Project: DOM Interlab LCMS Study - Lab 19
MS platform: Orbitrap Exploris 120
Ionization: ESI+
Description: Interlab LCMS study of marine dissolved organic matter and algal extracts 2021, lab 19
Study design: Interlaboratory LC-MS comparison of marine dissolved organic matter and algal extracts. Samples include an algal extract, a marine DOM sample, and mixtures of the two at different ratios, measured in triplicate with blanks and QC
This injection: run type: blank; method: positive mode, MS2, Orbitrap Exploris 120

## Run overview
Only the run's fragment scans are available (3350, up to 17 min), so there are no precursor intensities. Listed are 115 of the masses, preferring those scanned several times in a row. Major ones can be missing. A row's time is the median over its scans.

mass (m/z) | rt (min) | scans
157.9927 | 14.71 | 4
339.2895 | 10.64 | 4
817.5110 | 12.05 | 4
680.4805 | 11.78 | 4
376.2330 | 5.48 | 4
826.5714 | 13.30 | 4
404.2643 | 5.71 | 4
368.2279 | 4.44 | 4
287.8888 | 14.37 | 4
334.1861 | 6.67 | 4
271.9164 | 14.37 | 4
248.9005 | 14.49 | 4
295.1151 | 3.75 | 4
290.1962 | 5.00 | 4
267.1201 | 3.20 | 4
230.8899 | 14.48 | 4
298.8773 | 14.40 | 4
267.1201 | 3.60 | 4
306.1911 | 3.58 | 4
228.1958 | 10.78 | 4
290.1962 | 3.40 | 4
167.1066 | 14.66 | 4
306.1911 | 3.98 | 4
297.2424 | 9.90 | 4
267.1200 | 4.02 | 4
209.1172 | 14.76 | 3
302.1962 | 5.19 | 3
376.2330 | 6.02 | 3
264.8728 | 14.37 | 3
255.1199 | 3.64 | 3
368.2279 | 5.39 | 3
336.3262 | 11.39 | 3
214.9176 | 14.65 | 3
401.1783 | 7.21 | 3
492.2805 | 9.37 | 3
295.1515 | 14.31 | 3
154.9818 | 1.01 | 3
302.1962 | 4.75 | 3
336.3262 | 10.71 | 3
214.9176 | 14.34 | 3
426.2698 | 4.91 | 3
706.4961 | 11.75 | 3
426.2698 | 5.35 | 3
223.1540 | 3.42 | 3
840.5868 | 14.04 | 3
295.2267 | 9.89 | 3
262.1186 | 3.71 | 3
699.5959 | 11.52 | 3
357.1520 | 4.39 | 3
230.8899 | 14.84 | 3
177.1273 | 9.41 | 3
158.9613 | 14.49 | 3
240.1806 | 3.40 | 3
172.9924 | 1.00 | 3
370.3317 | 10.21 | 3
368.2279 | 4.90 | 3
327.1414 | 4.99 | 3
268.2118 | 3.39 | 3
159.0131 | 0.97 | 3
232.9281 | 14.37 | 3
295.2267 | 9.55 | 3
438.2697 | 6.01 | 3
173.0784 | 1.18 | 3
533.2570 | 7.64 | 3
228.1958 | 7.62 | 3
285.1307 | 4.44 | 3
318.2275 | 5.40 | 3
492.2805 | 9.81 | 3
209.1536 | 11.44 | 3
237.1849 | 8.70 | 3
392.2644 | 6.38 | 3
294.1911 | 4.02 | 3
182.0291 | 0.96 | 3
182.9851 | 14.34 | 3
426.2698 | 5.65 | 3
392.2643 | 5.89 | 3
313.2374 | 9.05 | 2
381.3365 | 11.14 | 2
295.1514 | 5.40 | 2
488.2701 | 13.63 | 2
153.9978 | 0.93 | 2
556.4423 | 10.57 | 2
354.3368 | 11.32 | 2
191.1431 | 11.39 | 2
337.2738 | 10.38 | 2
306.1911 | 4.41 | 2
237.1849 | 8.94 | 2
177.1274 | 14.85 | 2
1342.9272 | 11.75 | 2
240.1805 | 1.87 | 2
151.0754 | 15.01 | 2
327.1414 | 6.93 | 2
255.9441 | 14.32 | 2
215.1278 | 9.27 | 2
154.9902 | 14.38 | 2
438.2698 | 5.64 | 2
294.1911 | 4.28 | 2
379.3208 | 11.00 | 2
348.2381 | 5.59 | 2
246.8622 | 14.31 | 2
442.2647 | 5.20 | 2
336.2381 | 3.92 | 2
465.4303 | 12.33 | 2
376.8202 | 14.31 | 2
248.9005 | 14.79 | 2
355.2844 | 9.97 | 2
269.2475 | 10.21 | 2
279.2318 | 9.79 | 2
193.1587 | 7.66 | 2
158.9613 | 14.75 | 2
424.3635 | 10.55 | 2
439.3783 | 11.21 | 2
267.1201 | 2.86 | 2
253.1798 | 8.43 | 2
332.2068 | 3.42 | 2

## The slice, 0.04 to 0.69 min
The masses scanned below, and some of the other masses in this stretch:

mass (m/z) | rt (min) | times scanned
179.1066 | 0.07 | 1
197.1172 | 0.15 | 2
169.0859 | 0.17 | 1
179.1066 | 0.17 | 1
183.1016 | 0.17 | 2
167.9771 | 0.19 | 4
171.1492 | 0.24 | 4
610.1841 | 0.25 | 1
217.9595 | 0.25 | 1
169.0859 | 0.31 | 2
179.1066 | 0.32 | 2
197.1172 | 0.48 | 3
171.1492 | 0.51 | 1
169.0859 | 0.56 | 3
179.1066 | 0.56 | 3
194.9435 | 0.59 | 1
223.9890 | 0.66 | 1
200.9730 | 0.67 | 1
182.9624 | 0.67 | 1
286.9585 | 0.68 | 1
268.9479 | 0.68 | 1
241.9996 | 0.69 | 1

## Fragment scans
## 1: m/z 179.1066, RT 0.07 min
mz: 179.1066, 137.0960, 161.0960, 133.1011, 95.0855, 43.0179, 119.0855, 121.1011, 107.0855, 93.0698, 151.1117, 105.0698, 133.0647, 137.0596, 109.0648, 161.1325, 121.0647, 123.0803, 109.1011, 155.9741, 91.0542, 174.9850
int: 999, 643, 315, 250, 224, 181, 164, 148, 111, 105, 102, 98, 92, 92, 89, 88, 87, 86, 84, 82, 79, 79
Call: Composition C11H15O2+; not identified further. Estimated probability 1.00. Likely class: Organooxygen compounds.
Peaks: 179.1066 precursor; 161.0960 C11H13O+ (H2O lost); 151.1117 C10H15O+ (CO lost); 137.0596 C8H9O2+ (C3H6 lost); 133.1011 C10H13+ (CH2O2 lost); 133.0647 C9H9O+ (C2H6O lost); 121.0647 C8H9O+ (C3H6O lost); 119.0855 C9H11+ (C2H4O2 lost); 109.1011 C8H13+ (C3H2O2 lost); 109.0648 C7H9O+ (C4H6O lost); 107.0855 C8H11+ (C3H4O2 lost); 105.0698 C8H9+ (C3H6O2 lost); 95.0855 C7H11+ (C4H4O2 lost); 93.0698 C7H9+ (C4H6O2 lost); 91.0542 C7H7+ (C4H8O2 lost); 43.0179 C2H3O+ (C9H12O lost)

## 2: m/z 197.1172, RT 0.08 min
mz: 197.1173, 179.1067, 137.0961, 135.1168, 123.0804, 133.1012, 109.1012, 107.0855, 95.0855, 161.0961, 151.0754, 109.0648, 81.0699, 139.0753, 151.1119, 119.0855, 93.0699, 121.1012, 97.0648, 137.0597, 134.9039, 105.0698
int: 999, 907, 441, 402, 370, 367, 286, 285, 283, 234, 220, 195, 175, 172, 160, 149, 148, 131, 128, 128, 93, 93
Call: Tentative: Loliolide (C11H16O3, [M+H]+), CC1(C)CC(O)CC2(C)OC(=O)C=C12, or a close isomer.
Peaks: 197.1173 precursor; 179.1067 C11H15O2+ (H2O lost); 161.0961 C11H13O+ (2 H2O lost); 151.1119 C10H15O+ (CH2O2 lost); 151.0754 C9H11O2+ (C2H6O lost); 137.0597 C8H9O2+ (C3H8O lost); 135.1168 C10H15+ (CH2O3 lost); 133.1012 C10H13+ (CH2O2 + H2O lost); 119.0855 C9H11+ (C2H6O3 lost); 109.1012 C8H13+ (C3H4O3 lost); 109.0648 C7H9O+ (C4H8O2 lost); 107.0855 C8H11+ (C3H6O3 lost); 105.0698 C8H9+ (C3H8O3 lost); 95.0855 C7H11+ (C4H6O3 lost); 93.0699 C7H9+ (C4H8O3 lost); 81.0699 C6H9+ (C5H8O3 lost)

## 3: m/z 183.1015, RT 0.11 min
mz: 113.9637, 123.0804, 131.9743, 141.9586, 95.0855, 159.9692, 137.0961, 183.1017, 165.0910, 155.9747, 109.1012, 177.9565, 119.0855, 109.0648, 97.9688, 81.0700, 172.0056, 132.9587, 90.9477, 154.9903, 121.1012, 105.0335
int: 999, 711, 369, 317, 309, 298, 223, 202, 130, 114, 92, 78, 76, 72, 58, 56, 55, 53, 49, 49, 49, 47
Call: Composition C10H15O3+; not identified further. This ion alone may not settle the call. Much of the strong signal is not assigned to this ion.

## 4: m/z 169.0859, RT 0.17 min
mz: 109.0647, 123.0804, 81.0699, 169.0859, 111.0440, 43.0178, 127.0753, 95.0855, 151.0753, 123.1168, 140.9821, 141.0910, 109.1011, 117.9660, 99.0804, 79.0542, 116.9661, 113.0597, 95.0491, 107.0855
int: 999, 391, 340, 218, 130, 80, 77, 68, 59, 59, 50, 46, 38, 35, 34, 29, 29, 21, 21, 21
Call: C9H13O3+; most likely C9H12O3 as [M+H]+. No structure assigned. Estimated probability 0.83.
Chance of each structure for C9H12O3 [M+H]+: 0.27 3-methyl-2-(3-oxobutyl)-2H-furan-5-one, CC(=O)CCC1OC(=O)C=C1C; 0.14 3,5-dimethyl-5-(2-oxopropyl)furan-2-one, CC(=O)CC1(C)C=C(C)C(=O)O1; 0.05 CC(=O)CCC1=C(C)COC1=O (in silico); 0.54 none of these
Peaks: 169.0859 precursor; 151.0753 C9H11O2+ (H2O lost); 141.0910 C8H13O2+ (CO lost); 127.0753 C7H11O2+ (C2H2O lost); 111.0440 C6H7O2+ (C3H6O lost); 109.0647 C7H9O+ (C2H4O2 lost); 95.0855 C7H11+ (C2H2O3 lost); 81.0699 C6H9+ (C3H4O3 lost); 43.0178 C2H3O+ (C7H10O2 lost)

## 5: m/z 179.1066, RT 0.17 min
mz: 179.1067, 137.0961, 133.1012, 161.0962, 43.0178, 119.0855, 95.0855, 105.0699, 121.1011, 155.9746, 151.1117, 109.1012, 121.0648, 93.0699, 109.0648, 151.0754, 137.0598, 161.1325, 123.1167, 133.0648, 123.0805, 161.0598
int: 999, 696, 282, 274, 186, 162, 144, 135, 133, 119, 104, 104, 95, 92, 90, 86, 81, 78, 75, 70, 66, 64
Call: Composition C11H15O2+; not identified further. Estimated probability 1.00.
Peaks: 179.1067 precursor; 161.0962 C11H13O+ (H2O lost); 151.1117 C10H15O+ (CO lost); 151.0754 C9H11O2+ (C2H4 lost); 137.0598 C8H9O2+ (C3H6 lost); 133.1012 C10H13+ (CH2O2 lost); 133.0648 C9H9O+ (C2H6O lost); 121.0648 C8H9O+ (C3H6O lost); 119.0855 C9H11+ (C2H4O2 lost); 109.1012 C8H13+ (C3H2O2 lost); 109.0648 C7H9O+ (C4H6O lost); 105.0699 C8H9+ (C3H6O2 lost); 95.0855 C7H11+ (C4H4O2 lost); 93.0699 C7H9+ (C4H6O2 lost); 43.0178 C2H3O+ (C9H12O lost)

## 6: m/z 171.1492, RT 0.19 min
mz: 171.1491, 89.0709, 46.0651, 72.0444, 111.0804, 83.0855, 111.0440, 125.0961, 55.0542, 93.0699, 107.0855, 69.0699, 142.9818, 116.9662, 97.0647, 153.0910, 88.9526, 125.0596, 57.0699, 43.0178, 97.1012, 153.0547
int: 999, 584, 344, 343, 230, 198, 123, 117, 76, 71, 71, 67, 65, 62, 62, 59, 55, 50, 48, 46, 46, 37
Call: C9H19N2O+; most likely C9H18N2O as [M+H]+. No structure assigned. Estimated probability 0.95.
Chance of each structure for C9H18N2O [M+H]+: 0.36 3-Cyclohexyl-1,1-dimethylurea, CN(C)C(=O)NC1CCCCC1; 0.64 none of these
Peaks: 171.1491 precursor; 111.0804 C7H11O+ (C2H8N2 lost); 107.0855 C8H11+; 97.1012 C7H13+ (C2H6N2O lost); 97.0647 C6H9O+ (C3H10N2 lost); 93.0699 C7H9+; 89.0709 C3H9N2O+ (C6H10 lost); 83.0855 C6H11+ (C3H8N2O lost); 72.0444 C3H6NO+ (C6H13N lost); 69.0699 C5H9+ (C4H10N2O lost); 57.0699 C4H9+ (C5H10N2O lost); 55.0542 C4H7+ (C5H12N2O lost); 46.0651 C2H8N+ (C7H11NO lost); 43.0178 C2H3O+ (C7H16N2 lost)

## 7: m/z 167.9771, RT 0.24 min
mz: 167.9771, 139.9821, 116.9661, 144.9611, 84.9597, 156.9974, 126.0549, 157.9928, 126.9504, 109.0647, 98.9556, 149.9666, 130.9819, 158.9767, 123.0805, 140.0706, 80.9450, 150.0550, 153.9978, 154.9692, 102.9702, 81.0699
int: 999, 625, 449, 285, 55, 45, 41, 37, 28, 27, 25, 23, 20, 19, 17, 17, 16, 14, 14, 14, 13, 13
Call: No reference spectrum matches. Formula: undetermined. Neutral losses: CO to 139.9821.

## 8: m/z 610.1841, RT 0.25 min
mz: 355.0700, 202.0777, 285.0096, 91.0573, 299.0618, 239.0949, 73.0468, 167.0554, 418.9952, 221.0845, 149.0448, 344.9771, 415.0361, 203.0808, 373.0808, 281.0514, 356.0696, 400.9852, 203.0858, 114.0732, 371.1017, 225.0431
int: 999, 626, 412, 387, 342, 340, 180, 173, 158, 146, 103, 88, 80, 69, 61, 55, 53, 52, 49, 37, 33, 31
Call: Likely siloxane background ion. Estimated probability 0.95.

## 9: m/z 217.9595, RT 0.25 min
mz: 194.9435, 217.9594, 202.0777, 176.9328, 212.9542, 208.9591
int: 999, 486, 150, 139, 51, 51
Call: Likely salt cluster ion: C4H7NO3NaK2+. Estimated probability 0.97.

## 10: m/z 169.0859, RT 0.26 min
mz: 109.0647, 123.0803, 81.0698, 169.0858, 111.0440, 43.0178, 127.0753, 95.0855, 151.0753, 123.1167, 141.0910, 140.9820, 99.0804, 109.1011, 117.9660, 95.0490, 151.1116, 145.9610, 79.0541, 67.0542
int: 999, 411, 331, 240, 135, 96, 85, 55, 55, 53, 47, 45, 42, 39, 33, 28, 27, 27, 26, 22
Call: C9H13O3+; most likely C9H12O3 as [M+H]+. No structure assigned. Estimated probability 0.82.
Chance of each structure for C9H12O3 [M+H]+: 0.27 3-methyl-2-(3-oxobutyl)-2H-furan-5-one, CC(=O)CCC1OC(=O)C=C1C; 0.14 3,5-dimethyl-5-(2-oxopropyl)furan-2-one, CC(=O)CC1(C)C=C(C)C(=O)O1; 0.05 CC(=O)CCC1=C(C)COC1=O (in silico); 0.54 none of these
Peaks: 169.0858 precursor; 151.0753 C9H11O2+ (H2O lost); 141.0910 C8H13O2+ (CO lost); 127.0753 C7H11O2+ (C2H2O lost); 111.0440 C6H7O2+ (C3H6O lost); 109.0647 C7H9O+ (C2H4O2 lost); 99.0804 C6H11O+ (C3H2O2 lost); 95.0855 C7H11+ (C2H2O3 lost); 81.0698 C6H9+ (C3H4O3 lost); 43.0178 C2H3O+ (C7H10O2 lost)

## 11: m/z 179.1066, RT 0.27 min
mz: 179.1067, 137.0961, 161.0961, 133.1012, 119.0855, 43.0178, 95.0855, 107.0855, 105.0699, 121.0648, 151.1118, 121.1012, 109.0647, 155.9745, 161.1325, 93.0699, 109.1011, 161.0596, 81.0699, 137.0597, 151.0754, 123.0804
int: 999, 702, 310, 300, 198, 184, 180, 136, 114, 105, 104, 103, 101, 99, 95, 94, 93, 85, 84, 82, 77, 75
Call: Composition C11H15O2+; not identified further. Estimated probability 1.00.
Peaks: 179.1067 precursor; 161.0961 C11H13O+ (H2O lost); 151.1118 C10H15O+ (CO lost); 151.0754 C9H11O2+ (C2H4 lost); 137.0597 C8H9O2+ (C3H6 lost); 133.1012 C10H13+ (CH2O2 lost); 121.0648 C8H9O+ (C3H6O lost); 119.0855 C9H11+ (C2H4O2 lost); 109.1011 C8H13+ (C3H2O2 lost); 109.0647 C7H9O+ (C4H6O lost); 107.0855 C8H11+ (C3H4O2 lost); 105.0699 C8H9+ (C3H6O2 lost); 95.0855 C7H11+ (C4H4O2 lost); 93.0699 C7H9+ (C4H6O2 lost); 81.0699 C6H9+ (C5H6O2 lost); 43.0178 C2H3O+ (C9H12O lost)

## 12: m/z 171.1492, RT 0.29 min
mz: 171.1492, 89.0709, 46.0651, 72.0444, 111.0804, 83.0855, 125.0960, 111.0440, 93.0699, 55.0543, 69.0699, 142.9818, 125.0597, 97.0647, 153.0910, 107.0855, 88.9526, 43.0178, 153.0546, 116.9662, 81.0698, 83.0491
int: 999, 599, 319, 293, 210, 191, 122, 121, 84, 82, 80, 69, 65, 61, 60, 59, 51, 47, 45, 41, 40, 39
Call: C9H19N2O+; most likely C9H18N2O as [M+H]+. No structure assigned. Estimated probability 0.95.
Chance of each structure for C9H18N2O [M+H]+: 0.36 3-Cyclohexyl-1,1-dimethylurea, CN(C)C(=O)NC1CCCCC1; 0.64 none of these
Peaks: 171.1492 precursor; 111.0804 C7H11O+ (C2H8N2 lost); 107.0855 C8H11+; 97.0647 C6H9O+ (C3H10N2 lost); 93.0699 C7H9+; 89.0709 C3H9N2O+ (C6H10 lost); 83.0855 C6H11+ (C3H8N2O lost); 83.0491 C5H7O+ (C4H12N2 lost); 81.0698 C6H9+ (C3H10N2O lost); 72.0444 C3H6NO+ (C6H13N lost); 69.0699 C5H9+ (C4H10N2O lost); 55.0543 C4H7+ (C5H12N2O lost); 46.0651 C2H8N+ (C7H11NO lost); 43.0178 C2H3O+ (C7H16N2 lost)

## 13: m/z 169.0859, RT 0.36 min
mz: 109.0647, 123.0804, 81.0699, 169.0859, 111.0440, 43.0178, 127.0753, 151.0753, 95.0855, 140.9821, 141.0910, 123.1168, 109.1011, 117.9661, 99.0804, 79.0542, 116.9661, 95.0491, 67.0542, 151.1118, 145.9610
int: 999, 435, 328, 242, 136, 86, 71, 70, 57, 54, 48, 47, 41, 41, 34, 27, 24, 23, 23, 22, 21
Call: C9H13O3+; most likely C9H12O3 as [M+H]+. No structure assigned. Estimated probability 0.82.
Chance of each structure for C9H12O3 [M+H]+: 0.27 3-methyl-2-(3-oxobutyl)-2H-furan-5-one, CC(=O)CCC1OC(=O)C=C1C; 0.14 3,5-dimethyl-5-(2-oxopropyl)furan-2-one, CC(=O)CC1(C)C=C(C)C(=O)O1; 0.05 CC(=O)CCC1=C(C)COC1=O (in silico); 0.54 none of these
Peaks: 169.0859 precursor; 151.0753 C9H11O2+ (H2O lost); 141.0910 C8H13O2+ (CO lost); 127.0753 C7H11O2+ (C2H2O lost); 111.0440 C6H7O2+ (C3H6O lost); 109.0647 C7H9O+ (C2H4O2 lost); 95.0855 C7H11+ (C2H2O3 lost); 81.0699 C6H9+ (C3H4O3 lost); 43.0178 C2H3O+ (C7H10O2 lost)

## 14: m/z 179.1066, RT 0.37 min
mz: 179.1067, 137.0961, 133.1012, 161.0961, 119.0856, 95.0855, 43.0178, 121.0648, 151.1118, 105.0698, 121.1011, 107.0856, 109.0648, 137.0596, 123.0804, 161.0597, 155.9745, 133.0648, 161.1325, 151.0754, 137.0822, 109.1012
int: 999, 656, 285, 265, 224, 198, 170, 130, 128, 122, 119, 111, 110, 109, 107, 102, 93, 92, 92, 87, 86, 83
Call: Composition C11H15O2+; not identified further. Estimated probability 1.00.
Peaks: 179.1067 precursor; 161.0961 C11H13O+ (H2O lost); 151.1118 C10H15O+ (CO lost); 151.0754 C9H11O2+ (C2H4 lost); 137.0596 C8H9O2+ (C3H6 lost); 133.1012 C10H13+ (CH2O2 lost); 133.0648 C9H9O+ (C2H6O lost); 121.0648 C8H9O+ (C3H6O lost); 119.0856 C9H11+ (C2H4O2 lost); 109.1012 C8H13+ (C3H2O2 lost); 109.0648 C7H9O+ (C4H6O lost); 107.0856 C8H11+ (C3H4O2 lost); 105.0698 C8H9+ (C3H6O2 lost); 95.0855 C7H11+ (C4H4O2 lost); 43.0178 C2H3O+ (C9H12O lost)

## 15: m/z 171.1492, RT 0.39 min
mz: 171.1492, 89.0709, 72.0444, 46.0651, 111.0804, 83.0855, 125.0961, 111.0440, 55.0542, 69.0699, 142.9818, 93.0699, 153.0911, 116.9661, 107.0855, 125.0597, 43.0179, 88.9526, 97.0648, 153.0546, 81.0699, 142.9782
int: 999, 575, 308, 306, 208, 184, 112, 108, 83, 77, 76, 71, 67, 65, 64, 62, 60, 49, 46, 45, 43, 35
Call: C9H19N2O+; most likely C9H18N2O as [M+H]+. No structure assigned. Estimated probability 0.95.
Chance of each structure for C9H18N2O [M+H]+: 0.36 3-Cyclohexyl-1,1-dimethylurea, CN(C)C(=O)NC1CCCCC1; 0.64 none of these
Peaks: 171.1492 precursor; 111.0804 C7H11O+ (C2H8N2 lost); 107.0855 C8H11+; 97.0648 C6H9O+ (C3H10N2 lost); 93.0699 C7H9+; 89.0709 C3H9N2O+ (C6H10 lost); 83.0855 C6H11+ (C3H8N2O lost); 81.0699 C6H9+ (C3H10N2O lost); 72.0444 C3H6NO+ (C6H13N lost); 69.0699 C5H9+ (C4H10N2O lost); 55.0542 C4H7+ (C5H12N2O lost); 46.0651 C2H8N+ (C7H11NO lost); 43.0179 C2H3O+ (C7H16N2 lost)

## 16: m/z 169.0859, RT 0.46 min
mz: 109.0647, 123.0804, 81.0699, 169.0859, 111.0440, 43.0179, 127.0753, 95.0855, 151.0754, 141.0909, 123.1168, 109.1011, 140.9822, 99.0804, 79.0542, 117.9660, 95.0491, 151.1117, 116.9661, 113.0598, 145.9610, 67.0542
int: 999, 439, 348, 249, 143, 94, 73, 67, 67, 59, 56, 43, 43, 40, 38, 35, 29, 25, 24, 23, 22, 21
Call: C9H13O3+; most likely C9H12O3 as [M+H]+. No structure assigned. Estimated probability 0.82.
Chance of each structure for C9H12O3 [M+H]+: 0.27 3-methyl-2-(3-oxobutyl)-2H-furan-5-one, CC(=O)CCC1OC(=O)C=C1C; 0.14 3,5-dimethyl-5-(2-oxopropyl)furan-2-one, CC(=O)CC1(C)C=C(C)C(=O)O1; 0.05 CC(=O)CCC1=C(C)COC1=O (in silico); 0.54 none of these
Peaks: 169.0859 precursor; 151.0754 C9H11O2+ (H2O lost); 141.0909 C8H13O2+ (CO lost); 127.0753 C7H11O2+ (C2H2O lost); 111.0440 C6H7O2+ (C3H6O lost); 109.0647 C7H9O+ (C2H4O2 lost); 95.0855 C7H11+ (C2H2O3 lost); 81.0699 C6H9+ (C3H4O3 lost); 43.0179 C2H3O+ (C7H10O2 lost)

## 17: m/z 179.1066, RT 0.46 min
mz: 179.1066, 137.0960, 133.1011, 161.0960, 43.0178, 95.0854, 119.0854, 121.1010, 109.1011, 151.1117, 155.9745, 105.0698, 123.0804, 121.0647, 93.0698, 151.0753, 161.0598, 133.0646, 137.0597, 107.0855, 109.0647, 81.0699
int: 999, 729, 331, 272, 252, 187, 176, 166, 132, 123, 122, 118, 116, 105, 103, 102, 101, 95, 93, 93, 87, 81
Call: Composition C11H15O2+; not identified further. Estimated probability 1.00.
Peaks: 179.1066 precursor; 161.0960 C11H13O+ (H2O lost); 151.1117 C10H15O+ (CO lost); 151.0753 C9H11O2+ (C2H4 lost); 137.0597 C8H9O2+ (C3H6 lost); 133.1011 C10H13+ (CH2O2 lost); 133.0646 C9H9O+ (C2H6O lost); 121.0647 C8H9O+ (C3H6O lost); 119.0854 C9H11+ (C2H4O2 lost); 109.1011 C8H13+ (C3H2O2 lost); 109.0647 C7H9O+ (C4H6O lost); 107.0855 C8H11+ (C3H4O2 lost); 105.0698 C8H9+ (C3H6O2 lost); 95.0854 C7H11+ (C4H4O2 lost); 93.0698 C7H9+ (C4H6O2 lost); 81.0699 C6H9+ (C5H6O2 lost); 43.0178 C2H3O+ (C9H12O lost)

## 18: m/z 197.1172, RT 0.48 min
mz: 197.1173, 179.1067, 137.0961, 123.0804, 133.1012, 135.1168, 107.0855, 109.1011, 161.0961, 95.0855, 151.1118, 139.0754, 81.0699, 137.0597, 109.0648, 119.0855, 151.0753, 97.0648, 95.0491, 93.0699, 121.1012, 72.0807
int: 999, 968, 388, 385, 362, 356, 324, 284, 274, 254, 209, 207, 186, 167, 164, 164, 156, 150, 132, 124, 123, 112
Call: Composition C11H17O3+; not identified further. Estimated probability 1.00.
Peaks: 197.1173 precursor; 179.1067 C11H15O2+ (H2O lost); 161.0961 C11H13O+ (2 H2O lost); 151.1118 C10H15O+ (CH2O2 lost); 151.0753 C9H11O2+ (C2H6O lost); 139.0754 C8H11O2+ (C3H6O lost); 137.0597 C8H9O2+ (C3H8O lost); 135.1168 C10H15+ (CH2O3 lost); 133.1012 C10H13+ (CH2O2 + H2O lost); 119.0855 C9H11+ (C2H6O3 lost); 109.1011 C8H13+ (C3H4O3 lost); 109.0648 C7H9O+ (C4H8O2 lost); 107.0855 C8H11+ (C3H6O3 lost); 97.0648 C6H9O+ (C5H8O2 lost); 95.0855 C7H11+ (C4H6O3 lost); 95.0491 C6H7O+ (C5H10O2 lost); 93.0699 C7H9+ (C4H8O3 lost); 81.0699 C6H9+ (C5H8O3 lost)

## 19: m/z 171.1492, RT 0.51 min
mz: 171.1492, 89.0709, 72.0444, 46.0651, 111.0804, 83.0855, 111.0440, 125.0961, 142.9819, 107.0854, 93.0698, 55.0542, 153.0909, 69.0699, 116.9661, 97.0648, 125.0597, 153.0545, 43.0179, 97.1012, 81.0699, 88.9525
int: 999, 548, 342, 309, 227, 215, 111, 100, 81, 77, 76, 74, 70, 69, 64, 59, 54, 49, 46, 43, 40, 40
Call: C9H19N2O+; most likely C9H18N2O as [M+H]+. No structure assigned. Estimated probability 0.95.
Chance of each structure for C9H18N2O [M+H]+: 0.36 3-Cyclohexyl-1,1-dimethylurea, CN(C)C(=O)NC1CCCCC1; 0.64 none of these
Peaks: 171.1492 precursor; 111.0804 C7H11O+ (C2H8N2 lost); 107.0854 C8H11+; 97.1012 C7H13+ (C2H6N2O lost); 97.0648 C6H9O+ (C3H10N2 lost); 93.0698 C7H9+; 89.0709 C3H9N2O+ (C6H10 lost); 83.0855 C6H11+ (C3H8N2O lost); 81.0699 C6H9+ (C3H10N2O lost); 72.0444 C3H6NO+ (C6H13N lost); 69.0699 C5H9+ (C4H10N2O lost); 55.0542 C4H7+ (C5H12N2O lost); 46.0651 C2H8N+ (C7H11NO lost); 43.0179 C2H3O+ (C7H16N2 lost)

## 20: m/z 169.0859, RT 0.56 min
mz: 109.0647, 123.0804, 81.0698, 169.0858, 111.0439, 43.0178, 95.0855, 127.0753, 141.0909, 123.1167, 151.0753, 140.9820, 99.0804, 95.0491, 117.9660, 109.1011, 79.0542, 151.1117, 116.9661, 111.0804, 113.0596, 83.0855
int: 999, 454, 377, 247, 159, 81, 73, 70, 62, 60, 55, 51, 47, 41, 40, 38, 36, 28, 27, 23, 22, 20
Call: Composition C9H13O3+; not identified further. Estimated probability 1.00.
Chance of each structure for C9H12O3 [M+H]+: 0.09 3-methyl-2-(3-oxobutyl)-2H-furan-5-one, CC(=O)CCC1OC(=O)C=C1C; 0.04 Epoxyoxophorone, CC1(C)CC(=O)C2OC2(C)C1=O; 0.03 2-(3-oxobutyl)cyclopentane-1,3-dione, CC(=O)CCC1C(=O)CCC1=O; 0.03 CC(=O)CCC1=C(C)COC1=O (in silico); 0.81 none of these
Peaks: 169.0858 precursor; 151.0753 C9H11O2+ (H2O lost); 141.0909 C8H13O2+ (CO lost); 127.0753 C7H11O2+ (C2H2O lost); 111.0439 C6H7O2+ (C3H6O lost); 109.0647 C7H9O+ (C2H4O2 lost); 99.0804 C6H11O+ (C3H2O2 lost); 95.0855 C7H11+ (C2H2O3 lost); 95.0491 C6H7O+ (C3H6O2 lost); 81.0698 C6H9+ (C3H4O3 lost); 43.0178 C2H3O+ (C7H10O2 lost)

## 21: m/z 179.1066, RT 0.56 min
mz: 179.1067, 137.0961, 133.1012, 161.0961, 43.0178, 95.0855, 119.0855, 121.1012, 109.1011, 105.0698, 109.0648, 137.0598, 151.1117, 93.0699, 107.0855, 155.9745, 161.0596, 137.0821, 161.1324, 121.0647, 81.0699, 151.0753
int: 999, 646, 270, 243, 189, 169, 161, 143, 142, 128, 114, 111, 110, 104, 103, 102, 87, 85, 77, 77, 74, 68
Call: Composition C11H15O2+; not identified further. Estimated probability 1.00. Likely class: Organooxygen compounds.
Peaks: 179.1067 precursor; 161.0961 C11H13O+ (H2O lost); 151.1117 C10H15O+ (CO lost); 151.0753 C9H11O2+ (C2H4 lost); 137.0598 C8H9O2+ (C3H6 lost); 133.1012 C10H13+ (CH2O2 lost); 121.0647 C8H9O+ (C3H6O lost); 119.0855 C9H11+ (C2H4O2 lost); 109.1011 C8H13+ (C3H2O2 lost); 109.0648 C7H9O+ (C4H6O lost); 107.0855 C8H11+ (C3H4O2 lost); 105.0698 C8H9+ (C3H6O2 lost); 95.0855 C7H11+ (C4H4O2 lost); 93.0699 C7H9+ (C4H6O2 lost); 81.0699 C6H9+ (C5H6O2 lost); 43.0178 C2H3O+ (C9H12O lost)

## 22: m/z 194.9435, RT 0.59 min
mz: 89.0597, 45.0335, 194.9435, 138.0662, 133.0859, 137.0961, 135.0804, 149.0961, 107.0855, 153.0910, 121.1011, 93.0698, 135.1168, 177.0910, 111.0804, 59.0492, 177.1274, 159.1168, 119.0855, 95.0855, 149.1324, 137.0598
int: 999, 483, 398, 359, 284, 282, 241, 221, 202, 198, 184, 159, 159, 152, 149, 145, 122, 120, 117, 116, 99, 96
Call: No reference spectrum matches. Formula: undetermined.

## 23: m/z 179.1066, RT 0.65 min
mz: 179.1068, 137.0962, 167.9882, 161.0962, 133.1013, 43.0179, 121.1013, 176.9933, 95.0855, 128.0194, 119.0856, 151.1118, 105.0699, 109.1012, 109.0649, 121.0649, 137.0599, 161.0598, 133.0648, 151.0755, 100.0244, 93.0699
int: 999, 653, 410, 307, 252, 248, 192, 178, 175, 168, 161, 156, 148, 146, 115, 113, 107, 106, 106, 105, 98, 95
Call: Composition C11H15O2+; not identified further. Estimated probability 1.00.
Peaks: 179.1068 precursor; 161.0962 C11H13O+ (H2O lost); 151.1118 C10H15O+ (CO lost); 151.0755 C9H11O2+ (C2H4 lost); 137.0599 C8H9O2+ (C3H6 lost); 133.1013 C10H13+ (CH2O2 lost); 133.0648 C9H9O+ (C2H6O lost); 121.0649 C8H9O+ (C3H6O lost); 119.0856 C9H11+ (C2H4O2 lost); 109.1012 C8H13+ (C3H2O2 lost); 109.0649 C7H9O+ (C4H6O lost); 105.0699 C8H9+ (C3H6O2 lost); 95.0855 C7H11+ (C4H4O2 lost); 93.0699 C7H9+ (C4H6O2 lost); 43.0179 C2H3O+ (C9H12O lost)

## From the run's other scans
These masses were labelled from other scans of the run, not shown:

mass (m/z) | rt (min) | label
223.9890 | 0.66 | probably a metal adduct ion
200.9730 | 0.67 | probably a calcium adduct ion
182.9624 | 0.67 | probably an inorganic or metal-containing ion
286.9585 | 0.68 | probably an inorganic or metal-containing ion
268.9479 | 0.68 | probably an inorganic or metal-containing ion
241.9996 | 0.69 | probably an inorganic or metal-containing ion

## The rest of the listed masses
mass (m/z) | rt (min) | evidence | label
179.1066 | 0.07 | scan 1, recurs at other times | C11H15O2+ (perhaps background, or a peak's tail)
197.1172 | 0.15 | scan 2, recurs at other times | tentatively Loliolide or an isomer, C11H16O3 [M+H]+ (perhaps background, or a peak's tail)
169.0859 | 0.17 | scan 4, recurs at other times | probably C9H12O3 [M+H]+ (perhaps background, or a peak's tail)
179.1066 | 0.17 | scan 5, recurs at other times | C11H15O2+ (perhaps background, or a peak's tail)
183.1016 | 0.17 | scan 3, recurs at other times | probably C10H15O3+ (the spectrum may be mixed) (perhaps background, or a peak's tail)
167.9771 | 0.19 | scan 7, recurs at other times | no label (perhaps background, or a peak's tail)
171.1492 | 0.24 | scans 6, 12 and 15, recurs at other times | probably C9H18N2O [M+H]+ (perhaps background, or a peak's tail)
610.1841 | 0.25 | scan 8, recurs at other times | probably a siloxane background ion (perhaps background, or a peak's tail)
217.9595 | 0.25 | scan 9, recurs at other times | probably a salt cluster ion (perhaps background, or a peak's tail)
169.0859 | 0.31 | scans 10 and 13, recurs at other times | probably C9H12O3 [M+H]+ (perhaps background, or a peak's tail)
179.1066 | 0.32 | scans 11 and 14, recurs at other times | C11H15O2+ (perhaps background, or a peak's tail)
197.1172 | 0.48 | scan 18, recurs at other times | C11H17O3+ (perhaps background, or a peak's tail)
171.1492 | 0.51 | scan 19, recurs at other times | probably C9H18N2O [M+H]+ (perhaps background, or a peak's tail)
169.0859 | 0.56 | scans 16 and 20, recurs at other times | probably C9H12O3 [M+H]+ (perhaps background, or a peak's tail)
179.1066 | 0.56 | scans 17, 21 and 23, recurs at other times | C11H15O2+ (perhaps background, or a peak's tail)
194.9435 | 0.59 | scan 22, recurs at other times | no label (perhaps background, or a peak's tail)